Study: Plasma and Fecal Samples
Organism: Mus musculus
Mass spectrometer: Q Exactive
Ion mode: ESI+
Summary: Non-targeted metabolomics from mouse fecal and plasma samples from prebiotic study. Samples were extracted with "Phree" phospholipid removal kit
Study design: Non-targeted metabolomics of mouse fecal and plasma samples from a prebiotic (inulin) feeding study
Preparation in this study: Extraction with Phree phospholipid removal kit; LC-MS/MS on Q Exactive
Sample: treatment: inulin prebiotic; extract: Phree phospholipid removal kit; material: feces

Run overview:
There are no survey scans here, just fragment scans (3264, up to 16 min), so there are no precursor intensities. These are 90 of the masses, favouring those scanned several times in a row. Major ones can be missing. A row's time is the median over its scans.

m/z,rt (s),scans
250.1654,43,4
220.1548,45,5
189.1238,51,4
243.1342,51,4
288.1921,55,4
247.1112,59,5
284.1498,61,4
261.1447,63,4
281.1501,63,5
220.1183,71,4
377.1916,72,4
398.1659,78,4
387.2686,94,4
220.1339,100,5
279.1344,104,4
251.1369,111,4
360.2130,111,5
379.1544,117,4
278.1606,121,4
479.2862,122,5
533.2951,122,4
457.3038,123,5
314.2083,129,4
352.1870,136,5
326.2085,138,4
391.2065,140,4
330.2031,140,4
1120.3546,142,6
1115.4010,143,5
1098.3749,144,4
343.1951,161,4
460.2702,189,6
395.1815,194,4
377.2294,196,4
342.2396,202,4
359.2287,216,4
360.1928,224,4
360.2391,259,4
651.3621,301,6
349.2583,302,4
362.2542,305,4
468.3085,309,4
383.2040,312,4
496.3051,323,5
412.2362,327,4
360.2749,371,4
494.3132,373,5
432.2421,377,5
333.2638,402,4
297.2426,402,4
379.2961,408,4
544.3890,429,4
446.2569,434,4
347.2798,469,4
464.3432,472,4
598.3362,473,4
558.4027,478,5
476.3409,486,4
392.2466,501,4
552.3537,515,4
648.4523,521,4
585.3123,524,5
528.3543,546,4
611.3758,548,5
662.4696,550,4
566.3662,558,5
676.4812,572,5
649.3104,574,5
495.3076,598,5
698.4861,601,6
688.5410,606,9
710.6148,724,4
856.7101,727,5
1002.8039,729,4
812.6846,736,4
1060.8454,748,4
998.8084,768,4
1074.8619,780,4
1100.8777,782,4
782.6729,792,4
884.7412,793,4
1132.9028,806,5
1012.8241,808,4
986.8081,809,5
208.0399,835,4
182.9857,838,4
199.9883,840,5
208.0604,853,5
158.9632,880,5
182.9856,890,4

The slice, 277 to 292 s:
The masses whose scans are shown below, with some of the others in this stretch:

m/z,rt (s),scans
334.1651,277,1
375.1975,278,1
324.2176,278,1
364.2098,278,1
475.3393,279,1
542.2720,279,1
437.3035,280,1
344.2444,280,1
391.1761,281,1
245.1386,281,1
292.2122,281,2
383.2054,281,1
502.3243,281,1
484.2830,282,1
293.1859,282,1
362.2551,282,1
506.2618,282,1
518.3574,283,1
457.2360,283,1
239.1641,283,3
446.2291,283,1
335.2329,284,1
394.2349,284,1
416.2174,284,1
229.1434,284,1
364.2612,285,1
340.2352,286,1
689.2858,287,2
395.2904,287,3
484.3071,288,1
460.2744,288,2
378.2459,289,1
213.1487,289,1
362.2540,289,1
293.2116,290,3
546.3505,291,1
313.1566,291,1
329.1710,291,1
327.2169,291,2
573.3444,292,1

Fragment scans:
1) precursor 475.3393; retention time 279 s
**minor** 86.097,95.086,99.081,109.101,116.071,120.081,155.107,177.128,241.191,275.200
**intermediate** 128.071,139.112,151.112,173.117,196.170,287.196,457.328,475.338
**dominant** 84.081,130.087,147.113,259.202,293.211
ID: Losses from the precursor: H2O to 457.328. By mass alone: 147.113 C6H15N2O2+, 86.097 C5H12N+, 84.081 C5H10N+. Possible markers: 84.081 (lysine or pipecolate immonium). Formula candidates: C25H43N6O3+, score 0.23. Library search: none.

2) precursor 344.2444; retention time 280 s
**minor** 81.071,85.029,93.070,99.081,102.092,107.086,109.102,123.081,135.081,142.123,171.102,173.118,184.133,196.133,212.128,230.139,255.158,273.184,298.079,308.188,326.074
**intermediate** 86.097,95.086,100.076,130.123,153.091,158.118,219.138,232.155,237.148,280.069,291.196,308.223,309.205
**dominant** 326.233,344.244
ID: Best ion formula, uncertain: C18H34NO5+.
Assigned peaks: 81.071: C6H9+; 85.029: C4H5O2+; 86.097: C5H12N+; 93.070: C7H9+; 95.086: C7H11+; 99.081: C6H11O+; 100.076: C5H10NO+; 102.092: C5H12NO+; 107.086: C8H11+; 109.102: C8H13+; 123.081: C8H11O+; 130.123: C7H16NO+; 135.081: C9H11O+; 142.123: C8H16NO+; 153.091: C9H13O2+; 158.118: C8H16NO2+; 171.102: C9H15O3+; 173.118: C9H17O3+; 184.133: C10H18NO2+; 196.133: C11H18NO2+; 212.128: C11H18NO3+; 230.139: C11H20NO4+; 232.155: C11H22NO4+; 273.184: C18H25O2+; 291.196: C18H27O3+ loss of 2 H2O + NH3; 308.223: C18H30NO3+ loss of 2 H2O; 309.205: C18H29O4+ loss of H2O + NH3; 326.233: C18H32NO4+ loss of H2O; 344.244: precursor

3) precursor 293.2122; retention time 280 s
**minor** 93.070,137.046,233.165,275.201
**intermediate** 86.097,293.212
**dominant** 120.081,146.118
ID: By mass alone: 86.097 C5H12N+. Possible markers: 86.097 (leucine or isoleucine immonium). No confident formula. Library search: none.

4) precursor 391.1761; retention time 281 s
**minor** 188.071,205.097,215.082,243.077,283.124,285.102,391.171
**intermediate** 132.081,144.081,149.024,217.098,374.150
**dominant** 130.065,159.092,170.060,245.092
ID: H-trp-trp-oh, C22H22N4O3, [M+H]+, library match (level 2). SMILES NC(Cc1c[nH]c2ccccc12)C(=O)NC(Cc1c[nH]c2ccccc12)C(=O)O. Belongs to Organic acids and derivatives / Carboxylic acids and derivatives.
Assigned peaks: 130.065: C9H8N+ indolylmethyl (quinolinium); 132.081: C9H10N+ (piece *Cc1c[nH]c2ccccc12); 144.081: C10H10N+; 149.024: C8H5O3+; 159.092: C10H11N2+ tryptophan immonium; 170.060: C11H8NO+; 188.071: C11H10NO2+ (piece *C(Cc1c[nH]c2ccccc12)C(=O)O); 205.097: C11H13N2O2+ (piece *NC(Cc1c[nH]c2ccccc12)C(=O)O); 215.082: C12H11N2O2+; 217.098: C12H13N2O2+; 243.077: C13H11N2O3+; 245.092: C13H13N2O3+; 283.124: C20H15N2+; 285.102: C19H13N2O+; 374.150: C22H20N3O3+ loss of NH3

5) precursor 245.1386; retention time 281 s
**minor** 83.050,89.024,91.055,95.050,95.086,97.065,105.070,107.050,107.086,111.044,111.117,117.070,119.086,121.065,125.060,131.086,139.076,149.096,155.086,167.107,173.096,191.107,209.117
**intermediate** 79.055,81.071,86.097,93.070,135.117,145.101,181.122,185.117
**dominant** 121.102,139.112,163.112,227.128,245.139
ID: Losses from the precursor: H2O to 227.128, 3 H2O to 191.107, C2H4O2 to 185.117, CH2O2 + H2O to 181.122. By mass alone: 135.117 C10H15+, 121.102 C9H13+, 111.117 C8H15+, 107.086 C8H11+, 97.065 C6H9O+, 95.086 C7H11+, 93.070 C7H9+, 86.097 C5H12N+, 81.071 C6H9+, 79.055 C6H7+. Possible markers: 86.097 (leucine or isoleucine immonium). No confident formula. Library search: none.

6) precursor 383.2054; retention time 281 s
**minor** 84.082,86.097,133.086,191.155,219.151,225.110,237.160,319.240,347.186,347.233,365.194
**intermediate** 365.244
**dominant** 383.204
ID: Best ion formula, uncertain: C18H32NaO7+. This ion alone may not settle the call.

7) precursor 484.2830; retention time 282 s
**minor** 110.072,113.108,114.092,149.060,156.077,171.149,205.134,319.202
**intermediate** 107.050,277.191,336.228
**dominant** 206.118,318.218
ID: [M+H]+ of C27H37N3O5; best candidate, uncertain: CC(=O)NCCCCN(CCCNC(=O)CCc1ccc(O)cc1)C(=O)CCc1ccc(O)cc1. Class: Phenols.
Ranked candidates for C27H37N3O5 [M+H]+: CC(=O)NCCCCN(CCCNC(=O)CCc1ccc(O)cc1)C(=O)CCc1ccc(O)cc1 0.66; something else 0.34
Assigned peaks: 107.050: C7H7O+; 110.072: C5H8N3+; 114.092: C6H12NO+; 149.060: C9H9O2+; 156.077: C6H10N3O2+; 171.149: C9H19N2O+; 205.134: C12H17N2O+; 206.118: C12H16NO2+; 277.191: C16H25N2O2+; 318.218: C18H28N3O2+; 319.202: C18H27N2O3+; 336.228: C18H30N3O3+

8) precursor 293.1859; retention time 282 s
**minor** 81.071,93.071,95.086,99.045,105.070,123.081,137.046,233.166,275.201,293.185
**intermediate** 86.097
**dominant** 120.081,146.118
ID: Likely formula C16H24N2O3 ([M+H]+, ion C16H25N2O3+). Class: Carboxylic acids and derivatives.
Ranked candidates for C16H24N2O3 [M+H]+: COC(=O)C(CC(C)C)NC(=O)C(N)Cc1ccccc1 0.46; COC(=O)C(Cc1ccccc1)NC(=O)C(N)CC(C)C 0.07; CCC(C)C(NC(=O)C(N)Cc1ccccc1)C(=O)OC (in silico) 0.03; something else 0.44
Assigned peaks: 81.071: C6H9+; 86.097: C5H12N+; 99.045: C5H7O2+; 120.081: C8H10N+; 146.118: C7H16NO2+; 293.185: precursor

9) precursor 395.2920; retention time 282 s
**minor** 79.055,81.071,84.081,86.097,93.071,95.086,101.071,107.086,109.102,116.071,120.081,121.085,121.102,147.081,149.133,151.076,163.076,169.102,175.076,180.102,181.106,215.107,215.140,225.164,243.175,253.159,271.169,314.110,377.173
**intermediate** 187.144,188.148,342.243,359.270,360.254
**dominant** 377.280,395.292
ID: Likely formula C22H38N2O4 ([M+H]+, ion C22H39N2O4+).
Assigned peaks: 81.071: C6H9+; 86.097: C5H12N+; 93.071: C7H9+; 95.086: C7H11+; 107.086: C8H11+; 109.102: C8H13+; 116.071: C5H10NO2+; 120.081: C8H10N+; 121.102: C9H13+; 147.081: C10H11O+; 151.076: C9H11O2+; 163.076: C10H11O2+; 175.076: C11H11O2+; 180.102: C10H14NO2+; 187.144: C9H19N2O2+; 215.107: C14H15O2+; 342.243: C22H32NO2+ loss of 2 H2O + NH3; 359.270: C22H35N2O2+ loss of 2 H2O; 360.254: C22H34NO3+ loss of H2O + NH3; 377.280: C22H37N2O3+ loss of H2O; 395.292: precursor

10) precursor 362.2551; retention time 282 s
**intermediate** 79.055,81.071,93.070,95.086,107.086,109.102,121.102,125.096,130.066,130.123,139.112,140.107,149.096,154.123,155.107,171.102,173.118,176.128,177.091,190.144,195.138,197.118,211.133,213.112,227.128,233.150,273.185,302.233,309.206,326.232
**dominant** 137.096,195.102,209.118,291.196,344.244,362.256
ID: Ion formula C18H36NO6+; adduct and structure open.
Assigned peaks: 79.055: C6H7+; 81.071: C6H9+; 93.070: C7H9+; 95.086: C7H11+; 107.086: C8H11+; 109.102: C8H13+; 121.102: C9H13+; 125.096: C8H13O+; 137.096: C9H13O+; 139.112: C9H15O+; 149.096: C10H13O+; 154.123: C9H16NO+; 155.107: C9H15O2+; 171.102: C9H15O3+; 173.118: C9H17O3+; 176.128: C8H18NO3+; 177.091: C11H13O2+; 190.144: C9H20NO3+; 195.102: C11H15O3+; 195.138: C12H19O2+; 197.118: C11H17O3+; 273.185: C18H25O2+; 291.196: C18H27O3+; 302.233: C16H32NO4+ loss of C2H4O2; 309.206: C18H29O4+ loss of 2 H2O + NH3; 326.232: C18H32NO4+ loss of 2 H2O; 344.244: C18H34NO5+ loss of H2O; 362.256: precursor

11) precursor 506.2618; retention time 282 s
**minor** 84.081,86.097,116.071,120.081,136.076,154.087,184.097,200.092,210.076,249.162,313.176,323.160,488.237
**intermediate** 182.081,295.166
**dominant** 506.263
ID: [M+Na]+ of C27H37N3O5; best candidate, uncertain: CC(=O)NCCCCN(CCCNC(=O)CCc1ccc(O)cc1)C(=O)CCc1ccc(O)cc1. This ion alone may not settle the call.
Assigned peaks: 84.081: C5H10N+; 86.097: C5H12N+; 120.081: C8H10N+; 136.076: C8H10NO+; 154.087: C8H12NO2+; 182.081: C9H12NO3+; 200.092: C9H14NO4+; 210.076: C10H12NO4+; 295.166: C15H23N2O4+; 506.263: precursor

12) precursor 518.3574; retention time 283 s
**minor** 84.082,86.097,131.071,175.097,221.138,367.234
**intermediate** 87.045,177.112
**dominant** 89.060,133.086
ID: Likely formula C23H48O11 ([M+NH4]+, ion C23H52NO11+). Class: Organooxygen compounds.
Assigned peaks: 87.045: C4H7O2+; 89.060: C4H9O2+; 131.071: C6H11O3+; 133.086: C6H13O3+; 177.112: C8H17O4+; 221.138: C10H21O5+

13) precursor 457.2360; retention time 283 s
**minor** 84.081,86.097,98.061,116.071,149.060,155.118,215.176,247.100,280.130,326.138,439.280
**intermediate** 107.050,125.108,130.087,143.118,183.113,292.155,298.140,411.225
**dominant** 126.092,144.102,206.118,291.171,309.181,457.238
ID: By mass alone: 125.108 C7H13N2+, 116.071 C5H10NO2+, 107.050 C7H7O+, 98.061 C5H8NO+, 86.097 C5H12N+, 84.081 C5H10N+. Formula candidates: C22H37N2O6S+, score 0.21; C25H33N2O6+, score 0.10. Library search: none.

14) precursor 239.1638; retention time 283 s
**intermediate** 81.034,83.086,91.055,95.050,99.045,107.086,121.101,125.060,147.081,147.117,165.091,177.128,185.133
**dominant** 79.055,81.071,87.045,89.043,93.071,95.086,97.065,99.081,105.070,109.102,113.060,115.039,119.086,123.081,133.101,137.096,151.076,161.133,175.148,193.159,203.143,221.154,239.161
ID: Level 3: related to the [M+H-H2O]+ ion of 5-hydroxyculmorin, CC1(C)C(O)CCC2(C)C3C(O)CC2(C)C(O)C31, with +O -CH2 (+1.9793 Da). Ion formula C14H23O3+. The formula is firmer than the structure.
Assigned peaks: 79.055: C6H7+; 81.034: C5H5O+; 81.071: C6H9+; 83.086: C6H11+; 87.045: C4H7O2+; 91.055: C7H7+; 93.071: C7H9+; 95.050: C6H7O+; 95.086: C7H11+; 97.065: C6H9O+; 99.045: C5H7O2+; 99.081: C6H11O+; 105.070: C8H9+; 107.086: C8H11+; 109.102: C8H13+; 113.060: C6H9O2+; 119.086: C9H11+; 121.101: C9H13+; 123.081: C8H11O+; 125.060: C7H9O2+; 133.101: C10H13+; 137.096: C9H13O+; 147.117: C11H15+ loss of C3H8O3; 151.076: C9H11O2+ loss of C5H12O; 161.133: C12H17+ loss of C2H6O3; 165.091: C10H13O2+ loss of C4H10O; 175.148: C13H19+ loss of CH2O2 + H2O; 177.128: C12H17O+ loss of C2H6O2; 193.159: C13H21O+ loss of CH2O2; 203.143: C14H19O+ loss of 2 H2O; 221.154: C14H21O2+ loss of H2O

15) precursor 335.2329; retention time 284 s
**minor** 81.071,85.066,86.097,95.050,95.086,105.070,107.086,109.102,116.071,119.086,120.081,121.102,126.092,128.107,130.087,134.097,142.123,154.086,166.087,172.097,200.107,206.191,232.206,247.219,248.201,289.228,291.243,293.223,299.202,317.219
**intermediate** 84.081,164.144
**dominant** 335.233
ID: Likely formula C19H30N2O3 ([M+H]+, ion C19H31N2O3+).
Assigned peaks: 81.071: C6H9+; 84.081: C5H10N+; 85.066: C5H9O+; 86.097: C5H12N+; 120.081: C8H10N+; 126.092: C7H12NO+; 128.107: C7H14NO+; 130.087: C6H12NO2+; 142.123: C8H16NO+; 164.144: C11H18N+; 166.087: C9H12NO2+; 172.097: C8H14NO3+; 206.191: C14H24N+; 232.206: C16H26N+; 247.219: C16H27N2+ loss of C3H4O3; 248.201: C16H26NO+ loss of C3H5NO2; 289.228: C18H29N2O+ loss of CH2O2; 291.243: C18H31N2O+ loss of CO2; 293.223: C17H29N2O2+ loss of C2H2O; 335.233: precursor

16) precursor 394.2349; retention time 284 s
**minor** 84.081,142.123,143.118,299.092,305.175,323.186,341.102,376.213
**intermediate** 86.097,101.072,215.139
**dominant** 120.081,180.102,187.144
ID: Likely formula C20H31N3O5 ([M+H]+, ion C20H32N3O5+). Class: Polypeptides.
Ranked candidates for C20H31N3O5 [M+H]+: COC(=O)C(Cc1ccccc1)NC(=O)C(CC(C)C)NC(=O)C(N)C(C)O (in silico) 0.12; CCC(C)C(NC(=O)C(N)C(C)O)C(=O)NC(Cc1ccccc1)C(=O)OC (in silico) 0.05; something else 0.83
Assigned peaks: 86.097: C5H12N+; 101.072: C4H9N2O+; 120.081: C8H10N+; 142.123: C8H16NO+; 143.118: C7H15N2O+; 180.102: C10H14NO2+; 187.144: C9H19N2O2+; 215.139: C10H19N2O3+

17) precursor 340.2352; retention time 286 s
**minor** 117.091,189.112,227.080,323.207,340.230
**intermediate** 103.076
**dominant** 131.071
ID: Likely formula C15H30O7 ([M+NH4]+, ion C15H34NO7+).
Ranked candidates for C15H30O7 [M+NH4]+: CC(O)COC(C)COC(C)COC(C)COC(C)C(=O)O (in silico) 0.16; something else 0.84
Assigned peaks: 103.076: C5H11O2+; 117.091: C6H13O2+; 131.071: C6H11O3+; 323.207: C15H31O7+ loss of NH3; 340.230: precursor

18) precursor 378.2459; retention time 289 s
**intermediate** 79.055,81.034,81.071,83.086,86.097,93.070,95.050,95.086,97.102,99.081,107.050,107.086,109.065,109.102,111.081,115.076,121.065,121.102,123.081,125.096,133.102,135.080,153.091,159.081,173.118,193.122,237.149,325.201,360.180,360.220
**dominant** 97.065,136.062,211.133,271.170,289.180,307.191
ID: By mass alone: 173.118 C9H17O3+, 133.102 C10H13+, 121.102 C9H13+, 115.076 C6H11O2+, 111.081 C7H11O+, 109.102 C8H13+, 109.065 C7H9O+, 107.086 C8H11+, 107.050 C7H7O+, 99.081 C6H11O+, 97.102 C7H13+, 97.065 C6H9O+, 95.086 C7H11+, 95.050 C6H7O+, 93.070 C7H9+, 86.097 C5H12N+, 83.086 C6H11+, 81.071 C6H9+, 81.034 C5H5O+, 79.055 C6H7+. Possible markers: 86.097 (leucine or isoleucine immonium). No confident formula. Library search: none.

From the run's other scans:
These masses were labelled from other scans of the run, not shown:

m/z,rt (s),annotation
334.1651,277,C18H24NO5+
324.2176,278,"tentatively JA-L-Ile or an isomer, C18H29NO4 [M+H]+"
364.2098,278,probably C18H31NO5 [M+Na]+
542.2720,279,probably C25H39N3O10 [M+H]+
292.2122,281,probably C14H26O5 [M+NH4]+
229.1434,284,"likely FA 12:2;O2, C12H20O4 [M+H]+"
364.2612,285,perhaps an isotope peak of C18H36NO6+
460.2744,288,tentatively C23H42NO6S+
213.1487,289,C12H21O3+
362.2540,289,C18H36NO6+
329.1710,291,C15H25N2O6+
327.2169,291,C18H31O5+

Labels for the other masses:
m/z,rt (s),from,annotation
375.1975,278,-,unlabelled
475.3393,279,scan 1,unlabelled
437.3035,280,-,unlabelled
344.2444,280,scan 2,tentatively C18H34NO5+
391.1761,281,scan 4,"putatively H-trp-trp-oh, C22H22N4O3 [M+H]+"
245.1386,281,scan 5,unlabelled
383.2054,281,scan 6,tentatively C18H32NaO7+
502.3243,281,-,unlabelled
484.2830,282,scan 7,"tentatively CC(=O)NCCCCN(CCCNC(=O)CCc1ccc(O)cc1)C(=O)CCc1ccc(O)cc1, C27H37N3O5 [M+H]+"
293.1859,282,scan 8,probably C16H24N2O3 [M+H]+
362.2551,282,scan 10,C18H36NO6+
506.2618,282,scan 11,"tentatively CC(=O)NCCCCN(CCCNC(=O)CCc1ccc(O)cc1)C(=O)CCc1ccc(O)cc1, C27H37N3O5 [M+Na]+"
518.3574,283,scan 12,probably C23H48O11 [M+NH4]+
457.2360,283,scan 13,unlabelled
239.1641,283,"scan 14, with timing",probably [M+H-2H2O]+ of the molecule that gives 292.2122 (C14H26O5)
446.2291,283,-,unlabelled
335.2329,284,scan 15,probably C19H30N2O3 [M+H]+
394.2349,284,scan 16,probably C20H31N3O5 [M+H]+
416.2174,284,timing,probably [M+Na]+ of the molecule that gives 394.2349 (C20H31N3O5)
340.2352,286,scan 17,probably C15H30O7 [M+NH4]+
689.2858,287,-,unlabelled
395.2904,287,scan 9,probably C22H38N2O4 [M+H]+
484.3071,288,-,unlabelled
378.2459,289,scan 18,unlabelled
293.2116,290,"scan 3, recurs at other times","unlabelled (perhaps background, or a peak's tail)"
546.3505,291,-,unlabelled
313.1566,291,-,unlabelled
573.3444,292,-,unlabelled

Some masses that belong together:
- At 281 s, 2 masses probably come from one molecule, C14H26O5: 292.2122 [M+NH4]+ and 239.1641 [M+H-2H2O]+.
- At 284 s, 2 masses probably come from one molecule, C20H31N3O5: 394.2349 [M+H]+ and 416.2174 [M+Na]+.